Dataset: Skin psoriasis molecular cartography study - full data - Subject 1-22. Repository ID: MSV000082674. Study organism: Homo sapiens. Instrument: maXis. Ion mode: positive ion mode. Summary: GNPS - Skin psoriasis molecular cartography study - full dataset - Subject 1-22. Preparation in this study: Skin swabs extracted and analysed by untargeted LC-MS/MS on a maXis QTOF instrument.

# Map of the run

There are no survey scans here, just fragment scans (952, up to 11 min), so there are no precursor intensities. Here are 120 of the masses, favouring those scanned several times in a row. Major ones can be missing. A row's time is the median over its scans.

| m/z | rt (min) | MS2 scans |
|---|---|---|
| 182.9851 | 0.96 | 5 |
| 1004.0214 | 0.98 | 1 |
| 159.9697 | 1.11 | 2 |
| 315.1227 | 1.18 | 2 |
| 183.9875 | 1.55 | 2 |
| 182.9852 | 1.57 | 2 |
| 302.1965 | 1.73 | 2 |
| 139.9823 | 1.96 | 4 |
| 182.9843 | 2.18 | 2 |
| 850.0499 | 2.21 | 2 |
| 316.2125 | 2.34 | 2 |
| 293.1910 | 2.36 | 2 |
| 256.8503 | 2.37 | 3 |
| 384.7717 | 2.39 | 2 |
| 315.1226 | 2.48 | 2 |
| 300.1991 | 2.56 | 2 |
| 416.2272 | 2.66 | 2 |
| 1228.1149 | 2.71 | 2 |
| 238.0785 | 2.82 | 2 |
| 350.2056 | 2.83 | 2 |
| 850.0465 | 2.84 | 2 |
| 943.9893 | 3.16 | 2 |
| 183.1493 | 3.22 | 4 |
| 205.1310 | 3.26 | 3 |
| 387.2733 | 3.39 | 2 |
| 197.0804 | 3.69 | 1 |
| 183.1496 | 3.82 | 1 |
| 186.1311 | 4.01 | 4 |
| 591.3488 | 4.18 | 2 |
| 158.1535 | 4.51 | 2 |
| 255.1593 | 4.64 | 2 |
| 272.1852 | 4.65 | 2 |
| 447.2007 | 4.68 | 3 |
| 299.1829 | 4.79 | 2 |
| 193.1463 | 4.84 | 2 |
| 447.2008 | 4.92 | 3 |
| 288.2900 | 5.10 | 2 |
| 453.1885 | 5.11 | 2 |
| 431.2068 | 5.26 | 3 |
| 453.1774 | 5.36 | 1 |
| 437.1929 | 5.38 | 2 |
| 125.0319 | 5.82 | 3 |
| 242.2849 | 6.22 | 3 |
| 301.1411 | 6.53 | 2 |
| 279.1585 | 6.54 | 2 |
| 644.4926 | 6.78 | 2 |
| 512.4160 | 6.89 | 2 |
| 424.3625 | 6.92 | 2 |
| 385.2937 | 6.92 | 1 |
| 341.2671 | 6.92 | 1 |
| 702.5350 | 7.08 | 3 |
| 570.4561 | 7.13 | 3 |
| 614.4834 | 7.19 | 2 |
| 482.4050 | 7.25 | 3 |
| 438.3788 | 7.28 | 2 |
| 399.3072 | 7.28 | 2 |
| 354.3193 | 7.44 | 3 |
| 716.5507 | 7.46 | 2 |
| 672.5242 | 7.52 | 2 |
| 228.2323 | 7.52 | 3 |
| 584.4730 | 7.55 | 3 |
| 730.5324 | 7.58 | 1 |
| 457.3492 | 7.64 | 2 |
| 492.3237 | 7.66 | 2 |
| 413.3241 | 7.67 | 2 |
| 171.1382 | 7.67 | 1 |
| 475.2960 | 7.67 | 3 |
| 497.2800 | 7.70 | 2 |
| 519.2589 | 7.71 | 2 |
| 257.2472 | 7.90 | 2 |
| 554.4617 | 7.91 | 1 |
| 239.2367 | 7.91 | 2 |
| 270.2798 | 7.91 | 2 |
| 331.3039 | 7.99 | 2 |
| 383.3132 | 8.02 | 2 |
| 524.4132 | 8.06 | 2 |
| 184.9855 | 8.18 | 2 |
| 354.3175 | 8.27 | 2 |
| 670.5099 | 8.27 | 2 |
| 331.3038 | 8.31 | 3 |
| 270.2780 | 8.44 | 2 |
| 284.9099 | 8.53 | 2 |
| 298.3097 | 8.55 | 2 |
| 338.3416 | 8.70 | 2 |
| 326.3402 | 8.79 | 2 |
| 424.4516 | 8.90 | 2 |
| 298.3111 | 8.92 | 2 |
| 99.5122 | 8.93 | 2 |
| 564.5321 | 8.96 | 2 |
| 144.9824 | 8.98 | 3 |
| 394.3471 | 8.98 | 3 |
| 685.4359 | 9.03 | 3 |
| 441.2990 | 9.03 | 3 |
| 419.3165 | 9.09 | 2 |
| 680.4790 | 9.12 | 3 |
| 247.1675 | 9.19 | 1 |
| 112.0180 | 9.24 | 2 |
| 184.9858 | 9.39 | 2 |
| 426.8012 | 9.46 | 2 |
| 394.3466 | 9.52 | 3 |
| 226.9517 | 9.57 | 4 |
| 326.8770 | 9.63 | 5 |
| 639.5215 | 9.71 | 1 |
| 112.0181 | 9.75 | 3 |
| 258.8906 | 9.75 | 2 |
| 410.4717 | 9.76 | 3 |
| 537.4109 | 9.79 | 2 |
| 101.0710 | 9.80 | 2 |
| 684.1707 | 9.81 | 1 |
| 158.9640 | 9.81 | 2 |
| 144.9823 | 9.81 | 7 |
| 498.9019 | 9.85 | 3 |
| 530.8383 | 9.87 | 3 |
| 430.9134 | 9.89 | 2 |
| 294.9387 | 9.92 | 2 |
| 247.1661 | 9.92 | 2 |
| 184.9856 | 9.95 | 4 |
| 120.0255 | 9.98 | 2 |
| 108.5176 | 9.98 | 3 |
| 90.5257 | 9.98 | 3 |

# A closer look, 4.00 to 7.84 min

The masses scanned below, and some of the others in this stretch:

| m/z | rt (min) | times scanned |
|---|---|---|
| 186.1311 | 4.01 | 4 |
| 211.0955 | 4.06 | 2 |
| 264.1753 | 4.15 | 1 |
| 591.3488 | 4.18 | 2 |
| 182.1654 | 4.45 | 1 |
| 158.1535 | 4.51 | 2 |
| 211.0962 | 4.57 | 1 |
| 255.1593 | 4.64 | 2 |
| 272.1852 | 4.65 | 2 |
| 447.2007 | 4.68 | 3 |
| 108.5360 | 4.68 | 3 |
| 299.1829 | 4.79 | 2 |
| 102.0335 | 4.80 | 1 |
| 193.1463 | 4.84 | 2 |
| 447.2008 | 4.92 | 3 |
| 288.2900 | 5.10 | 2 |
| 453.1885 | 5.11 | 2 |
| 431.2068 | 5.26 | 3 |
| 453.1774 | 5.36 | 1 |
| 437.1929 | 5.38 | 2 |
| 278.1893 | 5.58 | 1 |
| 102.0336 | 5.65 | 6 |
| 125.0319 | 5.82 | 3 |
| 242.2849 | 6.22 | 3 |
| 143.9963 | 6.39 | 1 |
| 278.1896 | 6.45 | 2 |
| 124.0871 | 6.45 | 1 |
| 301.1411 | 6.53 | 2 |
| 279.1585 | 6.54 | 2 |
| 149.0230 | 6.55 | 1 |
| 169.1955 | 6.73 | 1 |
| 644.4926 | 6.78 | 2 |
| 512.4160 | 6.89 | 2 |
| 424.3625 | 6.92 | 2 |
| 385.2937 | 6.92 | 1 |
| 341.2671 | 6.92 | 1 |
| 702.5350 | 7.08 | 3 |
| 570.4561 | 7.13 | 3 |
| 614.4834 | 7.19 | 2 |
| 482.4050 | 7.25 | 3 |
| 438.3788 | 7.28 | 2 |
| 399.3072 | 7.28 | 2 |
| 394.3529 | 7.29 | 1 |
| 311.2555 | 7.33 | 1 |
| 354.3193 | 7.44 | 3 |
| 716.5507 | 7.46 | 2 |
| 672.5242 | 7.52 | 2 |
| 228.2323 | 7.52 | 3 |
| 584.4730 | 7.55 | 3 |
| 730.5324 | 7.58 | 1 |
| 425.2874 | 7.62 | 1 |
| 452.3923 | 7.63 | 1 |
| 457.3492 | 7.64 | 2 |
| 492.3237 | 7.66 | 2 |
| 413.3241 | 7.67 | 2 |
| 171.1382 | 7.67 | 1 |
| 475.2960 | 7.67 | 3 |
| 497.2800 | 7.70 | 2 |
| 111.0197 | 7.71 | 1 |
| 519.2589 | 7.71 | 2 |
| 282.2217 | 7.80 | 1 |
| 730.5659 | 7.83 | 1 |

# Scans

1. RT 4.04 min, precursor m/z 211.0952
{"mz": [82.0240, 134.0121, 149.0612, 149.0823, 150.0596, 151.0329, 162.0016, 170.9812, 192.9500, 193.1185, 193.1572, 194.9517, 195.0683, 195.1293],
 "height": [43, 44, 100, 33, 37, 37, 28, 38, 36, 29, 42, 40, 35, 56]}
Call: Ion formula probably C11H15O4+. A better scan would help confirm this. Much of the strong signal is not assigned to this ion.

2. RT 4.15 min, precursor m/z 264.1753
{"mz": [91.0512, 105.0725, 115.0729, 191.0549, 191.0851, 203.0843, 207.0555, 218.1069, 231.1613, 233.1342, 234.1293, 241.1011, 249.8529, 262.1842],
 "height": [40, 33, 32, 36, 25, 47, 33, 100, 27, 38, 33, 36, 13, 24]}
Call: Ion C19H22N+, likely [M+H]+ of C19H21N; structure open. Much of the strong signal is not assigned to this ion.

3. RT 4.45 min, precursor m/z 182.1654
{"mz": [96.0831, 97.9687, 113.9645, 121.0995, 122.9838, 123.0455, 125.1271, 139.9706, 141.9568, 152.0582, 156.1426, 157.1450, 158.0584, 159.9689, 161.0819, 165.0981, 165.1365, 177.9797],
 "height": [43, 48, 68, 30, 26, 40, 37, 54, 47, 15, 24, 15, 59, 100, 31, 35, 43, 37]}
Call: Ion formula probably C10H20N3+. A better scan would help confirm this. Much of the strong signal is not assigned to this ion.

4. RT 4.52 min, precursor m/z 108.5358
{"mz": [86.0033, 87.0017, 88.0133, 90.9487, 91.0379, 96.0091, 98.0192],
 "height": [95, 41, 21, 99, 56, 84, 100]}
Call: No annotation.

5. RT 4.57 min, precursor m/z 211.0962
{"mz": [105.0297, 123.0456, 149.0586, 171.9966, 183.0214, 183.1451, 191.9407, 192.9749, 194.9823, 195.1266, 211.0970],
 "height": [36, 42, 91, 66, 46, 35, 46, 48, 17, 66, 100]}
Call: Ion formula probably C11H15O4+. Much of the strong signal is not assigned to this ion.

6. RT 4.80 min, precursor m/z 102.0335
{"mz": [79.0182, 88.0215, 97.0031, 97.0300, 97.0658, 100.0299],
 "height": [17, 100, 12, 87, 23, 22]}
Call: Not annotated.

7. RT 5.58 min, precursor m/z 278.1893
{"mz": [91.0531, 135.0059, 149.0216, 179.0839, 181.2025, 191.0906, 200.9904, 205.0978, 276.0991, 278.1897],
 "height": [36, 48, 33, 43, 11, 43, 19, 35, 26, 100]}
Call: Ion formula probably C20H24N+.

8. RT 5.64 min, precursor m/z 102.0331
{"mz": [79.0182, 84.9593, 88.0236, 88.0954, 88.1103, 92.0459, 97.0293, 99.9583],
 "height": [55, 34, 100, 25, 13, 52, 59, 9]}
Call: Not annotated.

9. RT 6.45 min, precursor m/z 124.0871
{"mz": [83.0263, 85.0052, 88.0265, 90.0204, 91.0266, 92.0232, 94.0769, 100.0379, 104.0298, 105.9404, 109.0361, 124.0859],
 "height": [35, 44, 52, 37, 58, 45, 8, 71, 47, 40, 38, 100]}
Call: Ion formula probably C6H10N3+. A better scan would help confirm this. Much of the strong signal is not assigned to this ion.

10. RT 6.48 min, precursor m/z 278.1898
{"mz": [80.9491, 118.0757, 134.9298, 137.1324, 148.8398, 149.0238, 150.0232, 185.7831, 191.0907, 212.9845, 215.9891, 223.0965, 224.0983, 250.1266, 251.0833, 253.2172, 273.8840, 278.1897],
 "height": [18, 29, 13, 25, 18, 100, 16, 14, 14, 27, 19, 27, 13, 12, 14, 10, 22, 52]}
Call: Ion formula probably C20H24N+. A better scan would help confirm this. Much of the strong signal is not assigned to this ion.

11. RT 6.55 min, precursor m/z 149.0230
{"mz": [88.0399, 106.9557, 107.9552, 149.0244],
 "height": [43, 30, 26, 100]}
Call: Ion formula probably C8H5O3+. A better scan would help confirm this.

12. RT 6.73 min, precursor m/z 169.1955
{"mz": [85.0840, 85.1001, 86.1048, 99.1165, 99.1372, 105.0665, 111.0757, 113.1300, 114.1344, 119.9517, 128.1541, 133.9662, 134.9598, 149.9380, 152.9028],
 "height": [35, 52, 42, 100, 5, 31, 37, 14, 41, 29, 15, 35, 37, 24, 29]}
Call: Ion formula probably C12H25+. Much of the strong signal is not assigned to this ion.

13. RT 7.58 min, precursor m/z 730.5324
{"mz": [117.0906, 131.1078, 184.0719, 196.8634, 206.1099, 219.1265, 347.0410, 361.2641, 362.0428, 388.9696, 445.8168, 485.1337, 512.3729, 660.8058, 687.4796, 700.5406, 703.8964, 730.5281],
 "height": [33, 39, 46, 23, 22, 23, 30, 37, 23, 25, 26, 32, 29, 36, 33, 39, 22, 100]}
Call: Formula candidates: C40H77NO8P+, score 0.08.

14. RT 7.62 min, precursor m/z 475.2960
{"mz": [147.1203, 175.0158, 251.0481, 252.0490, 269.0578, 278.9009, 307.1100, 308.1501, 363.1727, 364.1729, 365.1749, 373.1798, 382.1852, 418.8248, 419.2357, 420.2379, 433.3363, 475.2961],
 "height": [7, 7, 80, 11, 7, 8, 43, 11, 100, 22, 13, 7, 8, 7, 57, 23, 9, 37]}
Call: Ion C28H44O4P+, likely [M+H]+ of C28H43O4P; structure open. Class: Organic phosphoric acids and derivatives.
Annotated peaks: 175.0158 C6H8O4P+; 307.1100 C16H20O4P+ (loss of C12H24); 363.1727 C20H28O4P+ (loss of C8H16); 419.2357 C24H36O4P+ (loss of C4H8); 475.2961 precursor

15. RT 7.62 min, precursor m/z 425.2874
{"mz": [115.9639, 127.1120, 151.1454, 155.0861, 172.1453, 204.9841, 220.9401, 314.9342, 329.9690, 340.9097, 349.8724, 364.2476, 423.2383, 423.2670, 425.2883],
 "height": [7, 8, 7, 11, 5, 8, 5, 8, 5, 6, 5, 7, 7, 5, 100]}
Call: Ion formula probably C22H42NaO6+. This ion alone may not settle the call.

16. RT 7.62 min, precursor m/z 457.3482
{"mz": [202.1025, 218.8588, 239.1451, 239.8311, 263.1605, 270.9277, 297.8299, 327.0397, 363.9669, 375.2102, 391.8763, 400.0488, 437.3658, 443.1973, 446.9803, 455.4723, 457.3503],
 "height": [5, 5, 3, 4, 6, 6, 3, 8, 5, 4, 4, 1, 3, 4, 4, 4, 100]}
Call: The ion is C24H50NaO6+. This ion alone may not settle the call.

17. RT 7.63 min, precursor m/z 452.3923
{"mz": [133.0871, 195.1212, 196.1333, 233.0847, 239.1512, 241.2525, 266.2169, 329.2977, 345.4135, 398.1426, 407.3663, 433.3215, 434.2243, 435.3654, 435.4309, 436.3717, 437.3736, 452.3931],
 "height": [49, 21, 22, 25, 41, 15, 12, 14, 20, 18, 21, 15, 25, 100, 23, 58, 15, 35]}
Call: The ion is C24H54NO6+. A better scan would help confirm this.

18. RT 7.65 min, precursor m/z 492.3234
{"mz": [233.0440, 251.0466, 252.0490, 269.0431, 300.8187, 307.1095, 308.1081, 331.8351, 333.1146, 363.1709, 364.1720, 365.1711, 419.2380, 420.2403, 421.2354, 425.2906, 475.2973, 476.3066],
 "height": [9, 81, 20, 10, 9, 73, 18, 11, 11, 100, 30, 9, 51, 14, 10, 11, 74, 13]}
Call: Comes out with scan 14, and together they fit one molecule, C28H43O4P, as [M+H]+ there and [M+NH4]+ here. Tentatively bis(2,4-ditert-butylphenyl) hydrogen phosphate, CC(C)(C)c1ccc(OP(=O)(O)Oc2ccc(C(C)(C)C)cc2C(C)(C)C)c(C(C)(C)C)c1 or a related isomer (C28H43O4P, [M+NH4]+). Class: Organic phosphoric acids and derivatives.
Chance of each structure for C28H43O4P [M+NH4]+: bis(2,4-ditert-butylphenyl) hydrogen phosphate, CC(C)(C)c1ccc(OP(=O)(O)Oc2ccc(C(C)(C)C)cc2C(C)(C)C)c(C(C)(C)C)c1, p=0.36; bis(2,6-ditert-butylphenyl) hydrogen phosphate, CC(C)(C)c1cccc(C(C)(C)C)c1OP(=O)(O)Oc1c(C(C)(C)C)cccc1C(C)(C)C, p=0.04; bis(3,5-ditert-butylphenyl) hydrogen phosphate, CC(C)(C)c1cc(OP(=O)(O)Oc2cc(C(C)(C)C)cc(C(C)(C)C)c2)cc(C(C)(C)C)c1, p=0.03; other, p=0.57
Annotated peaks: 251.0466 C12H12O4P+; 307.1095 C16H20O4P+ (loss of C12H27N); 363.1709 C20H28O4P+ (loss of C8H19N); 421.2354 C23H36NO4P+•; 475.2973 C28H44O4P+ (loss of NH3); 476.3066 C28H45O4P+•

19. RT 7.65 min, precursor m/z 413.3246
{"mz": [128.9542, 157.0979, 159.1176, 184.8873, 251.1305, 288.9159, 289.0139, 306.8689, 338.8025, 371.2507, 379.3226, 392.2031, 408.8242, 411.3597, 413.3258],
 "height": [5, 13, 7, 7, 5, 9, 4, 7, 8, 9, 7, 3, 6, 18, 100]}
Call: The ion is C22H46NaO5+. This ion alone may not settle the call.

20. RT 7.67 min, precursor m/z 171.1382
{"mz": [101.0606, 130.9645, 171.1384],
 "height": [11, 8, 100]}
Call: Ion C10H19O2+, likely [M+H]+ of C10H18O2; structure open. A better scan would help confirm this.
Chance of each structure for C10H18O2 [M+H]+: 3,7-Dimethyl-2-octenoic acid, CC(=CC(=O)O)CCCC(C)C, p=0.07; 2-Methylbutyl 3-methyl-2-butenoate, CCC(C)COC(=O)C=C(C)C, p=0.06; Isoamyl senecioate, CC(C)=CC(=O)OCCC(C)C, p=0.05; other, p=0.82
Annotated peaks: 101.0606 C5H9O2+ (loss of C5H10); 171.1384 precursor

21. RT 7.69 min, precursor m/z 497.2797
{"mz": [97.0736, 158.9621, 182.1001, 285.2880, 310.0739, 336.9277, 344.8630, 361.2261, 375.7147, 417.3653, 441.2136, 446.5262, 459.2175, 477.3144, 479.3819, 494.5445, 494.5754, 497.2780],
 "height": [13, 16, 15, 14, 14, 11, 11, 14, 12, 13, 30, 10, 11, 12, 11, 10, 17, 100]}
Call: Comes out with scan 18, and the two masses fit one molecule, C28H43O4P, as [M+NH4]+ there and [M+Na]+ here. So this ion is probably C28H43NaO4P+.

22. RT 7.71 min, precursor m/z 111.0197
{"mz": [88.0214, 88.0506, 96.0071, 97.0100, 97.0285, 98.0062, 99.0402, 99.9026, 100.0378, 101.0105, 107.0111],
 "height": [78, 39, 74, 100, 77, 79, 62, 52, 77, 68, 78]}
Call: Ion formula probably C2H8O3P+. A better scan would help confirm this. Much of the strong signal is not assigned to this ion.

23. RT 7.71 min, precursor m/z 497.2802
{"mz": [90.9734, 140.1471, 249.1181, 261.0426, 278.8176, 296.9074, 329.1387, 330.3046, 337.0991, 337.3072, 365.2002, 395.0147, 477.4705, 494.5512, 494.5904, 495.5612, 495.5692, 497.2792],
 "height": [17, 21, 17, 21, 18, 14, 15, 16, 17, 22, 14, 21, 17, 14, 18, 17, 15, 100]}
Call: Elutes with scan 18, and together they fit one molecule, C28H43O4P, as [M+NH4]+ there and [M+Na]+ here. So this ion is probably C28H43NaO4P+.

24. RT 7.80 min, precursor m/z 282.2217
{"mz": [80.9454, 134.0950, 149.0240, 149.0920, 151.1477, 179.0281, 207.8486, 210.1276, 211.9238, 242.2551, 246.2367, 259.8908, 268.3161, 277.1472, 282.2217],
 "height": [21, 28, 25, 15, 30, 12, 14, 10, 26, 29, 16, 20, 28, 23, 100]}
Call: The ion is C20H28N+. A better scan would help confirm this.

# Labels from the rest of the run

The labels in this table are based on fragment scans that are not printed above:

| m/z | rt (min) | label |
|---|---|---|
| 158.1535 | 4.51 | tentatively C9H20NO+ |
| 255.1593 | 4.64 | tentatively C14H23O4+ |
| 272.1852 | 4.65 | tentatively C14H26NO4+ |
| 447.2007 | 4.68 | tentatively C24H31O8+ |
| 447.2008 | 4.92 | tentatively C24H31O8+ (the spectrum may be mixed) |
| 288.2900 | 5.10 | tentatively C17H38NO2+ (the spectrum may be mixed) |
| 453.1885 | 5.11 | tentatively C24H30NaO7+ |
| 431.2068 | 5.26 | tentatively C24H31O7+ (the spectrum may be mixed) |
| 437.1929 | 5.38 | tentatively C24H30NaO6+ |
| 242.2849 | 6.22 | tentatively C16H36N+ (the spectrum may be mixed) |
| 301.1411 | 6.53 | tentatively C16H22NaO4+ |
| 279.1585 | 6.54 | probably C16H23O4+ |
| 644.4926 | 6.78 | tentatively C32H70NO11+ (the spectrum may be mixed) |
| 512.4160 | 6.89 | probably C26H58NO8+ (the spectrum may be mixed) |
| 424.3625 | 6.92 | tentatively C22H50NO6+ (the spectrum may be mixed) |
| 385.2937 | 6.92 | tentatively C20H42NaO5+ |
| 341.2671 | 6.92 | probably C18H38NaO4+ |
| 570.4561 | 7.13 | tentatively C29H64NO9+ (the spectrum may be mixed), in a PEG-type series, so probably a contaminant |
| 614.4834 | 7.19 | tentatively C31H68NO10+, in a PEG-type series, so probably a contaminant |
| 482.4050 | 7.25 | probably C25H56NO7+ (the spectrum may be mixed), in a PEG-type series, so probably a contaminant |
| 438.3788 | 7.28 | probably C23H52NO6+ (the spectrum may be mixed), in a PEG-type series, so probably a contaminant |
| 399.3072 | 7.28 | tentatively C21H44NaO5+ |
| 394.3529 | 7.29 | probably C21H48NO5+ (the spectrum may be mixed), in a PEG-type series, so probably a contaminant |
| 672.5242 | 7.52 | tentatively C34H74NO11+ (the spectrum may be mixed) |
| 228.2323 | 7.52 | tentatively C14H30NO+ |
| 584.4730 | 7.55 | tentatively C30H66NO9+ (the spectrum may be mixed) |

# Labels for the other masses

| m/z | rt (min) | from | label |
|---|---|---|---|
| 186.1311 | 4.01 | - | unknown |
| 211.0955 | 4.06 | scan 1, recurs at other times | tentatively C11H15O4+ (the spectrum may be mixed) (perhaps background, or a peak's tail) |
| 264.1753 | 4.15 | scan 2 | probably C19H21N [M+H]+ (the spectrum may be mixed) |
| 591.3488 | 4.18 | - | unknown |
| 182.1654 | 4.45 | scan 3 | tentatively C10H20N3+ (the spectrum may be mixed) |
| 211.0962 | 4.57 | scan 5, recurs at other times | tentatively C11H15O4+ (the spectrum may be mixed) (perhaps background, or a peak's tail) |
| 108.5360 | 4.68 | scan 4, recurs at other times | unknown (perhaps background, or a peak's tail) |
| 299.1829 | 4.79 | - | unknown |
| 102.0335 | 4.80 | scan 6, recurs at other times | unknown (perhaps background, or a peak's tail) |
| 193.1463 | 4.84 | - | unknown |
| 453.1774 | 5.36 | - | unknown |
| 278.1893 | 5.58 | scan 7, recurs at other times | tentatively C20H24N+ (perhaps background, or a peak's tail) |
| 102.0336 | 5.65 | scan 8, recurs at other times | unknown (perhaps background, or a peak's tail) |
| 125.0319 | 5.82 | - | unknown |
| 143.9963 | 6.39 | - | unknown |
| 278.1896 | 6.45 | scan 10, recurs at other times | tentatively C20H24N+ (the spectrum may be mixed) (perhaps background, or a peak's tail) |
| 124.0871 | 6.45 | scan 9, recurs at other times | tentatively C6H10N3+ (the spectrum may be mixed) (perhaps background, or a peak's tail) |
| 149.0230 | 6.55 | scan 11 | tentatively C8H5O3+ |
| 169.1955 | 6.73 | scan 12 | tentatively C12H25+ (the spectrum may be mixed) |
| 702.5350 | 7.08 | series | probably a PEG-type polymer or detergent, one of a series 44.026 Da apart in neutral mass |
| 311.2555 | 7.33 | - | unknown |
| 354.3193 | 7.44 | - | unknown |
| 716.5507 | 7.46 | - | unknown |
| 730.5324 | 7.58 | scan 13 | unknown |
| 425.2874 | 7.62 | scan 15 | tentatively C22H42NaO6+ |
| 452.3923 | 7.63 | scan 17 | probably C24H54NO6+ |
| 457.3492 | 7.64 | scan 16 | probably C24H50NaO6+ |
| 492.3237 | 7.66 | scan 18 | tentatively bis(2,4-ditert-butylphenyl) hydrogen phosphate or an isomer, C28H43O4P [M+NH4]+, usually a lab contaminant |
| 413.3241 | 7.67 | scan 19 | probably C22H46NaO5+ |
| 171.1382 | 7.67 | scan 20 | probably C10H18O2 [M+H]+ |
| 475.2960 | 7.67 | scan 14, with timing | probably [M+H]+ of the molecule that gives 492.3237 (C28H43O4P), usually a lab contaminant |
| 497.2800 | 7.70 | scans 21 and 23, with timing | probably [M+Na]+ of the molecule that gives 492.3237 (C28H43O4P), usually a lab contaminant |
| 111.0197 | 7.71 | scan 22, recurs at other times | tentatively C2H8O3P+ (the spectrum may be mixed) (perhaps background, or a peak's tail) |
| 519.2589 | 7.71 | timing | probably [M+2Na-H]+ of the molecule that gives 492.3237 (C28H43O4P), usually a lab contaminant |
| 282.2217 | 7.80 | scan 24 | probably C20H28N+ |
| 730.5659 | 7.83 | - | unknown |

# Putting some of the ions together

- At 7.66 min, 4 masses probably come from one molecule, tentatively bis(2,4-ditert-butylphenyl) hydrogen phosphate or an isomer (C28H43O4P), usually a lab contaminant: 492.3237 [M+NH4]+, 475.2960 [M+H]+, 497.2800 [M+Na]+ and 519.2589 [M+2Na-H]+.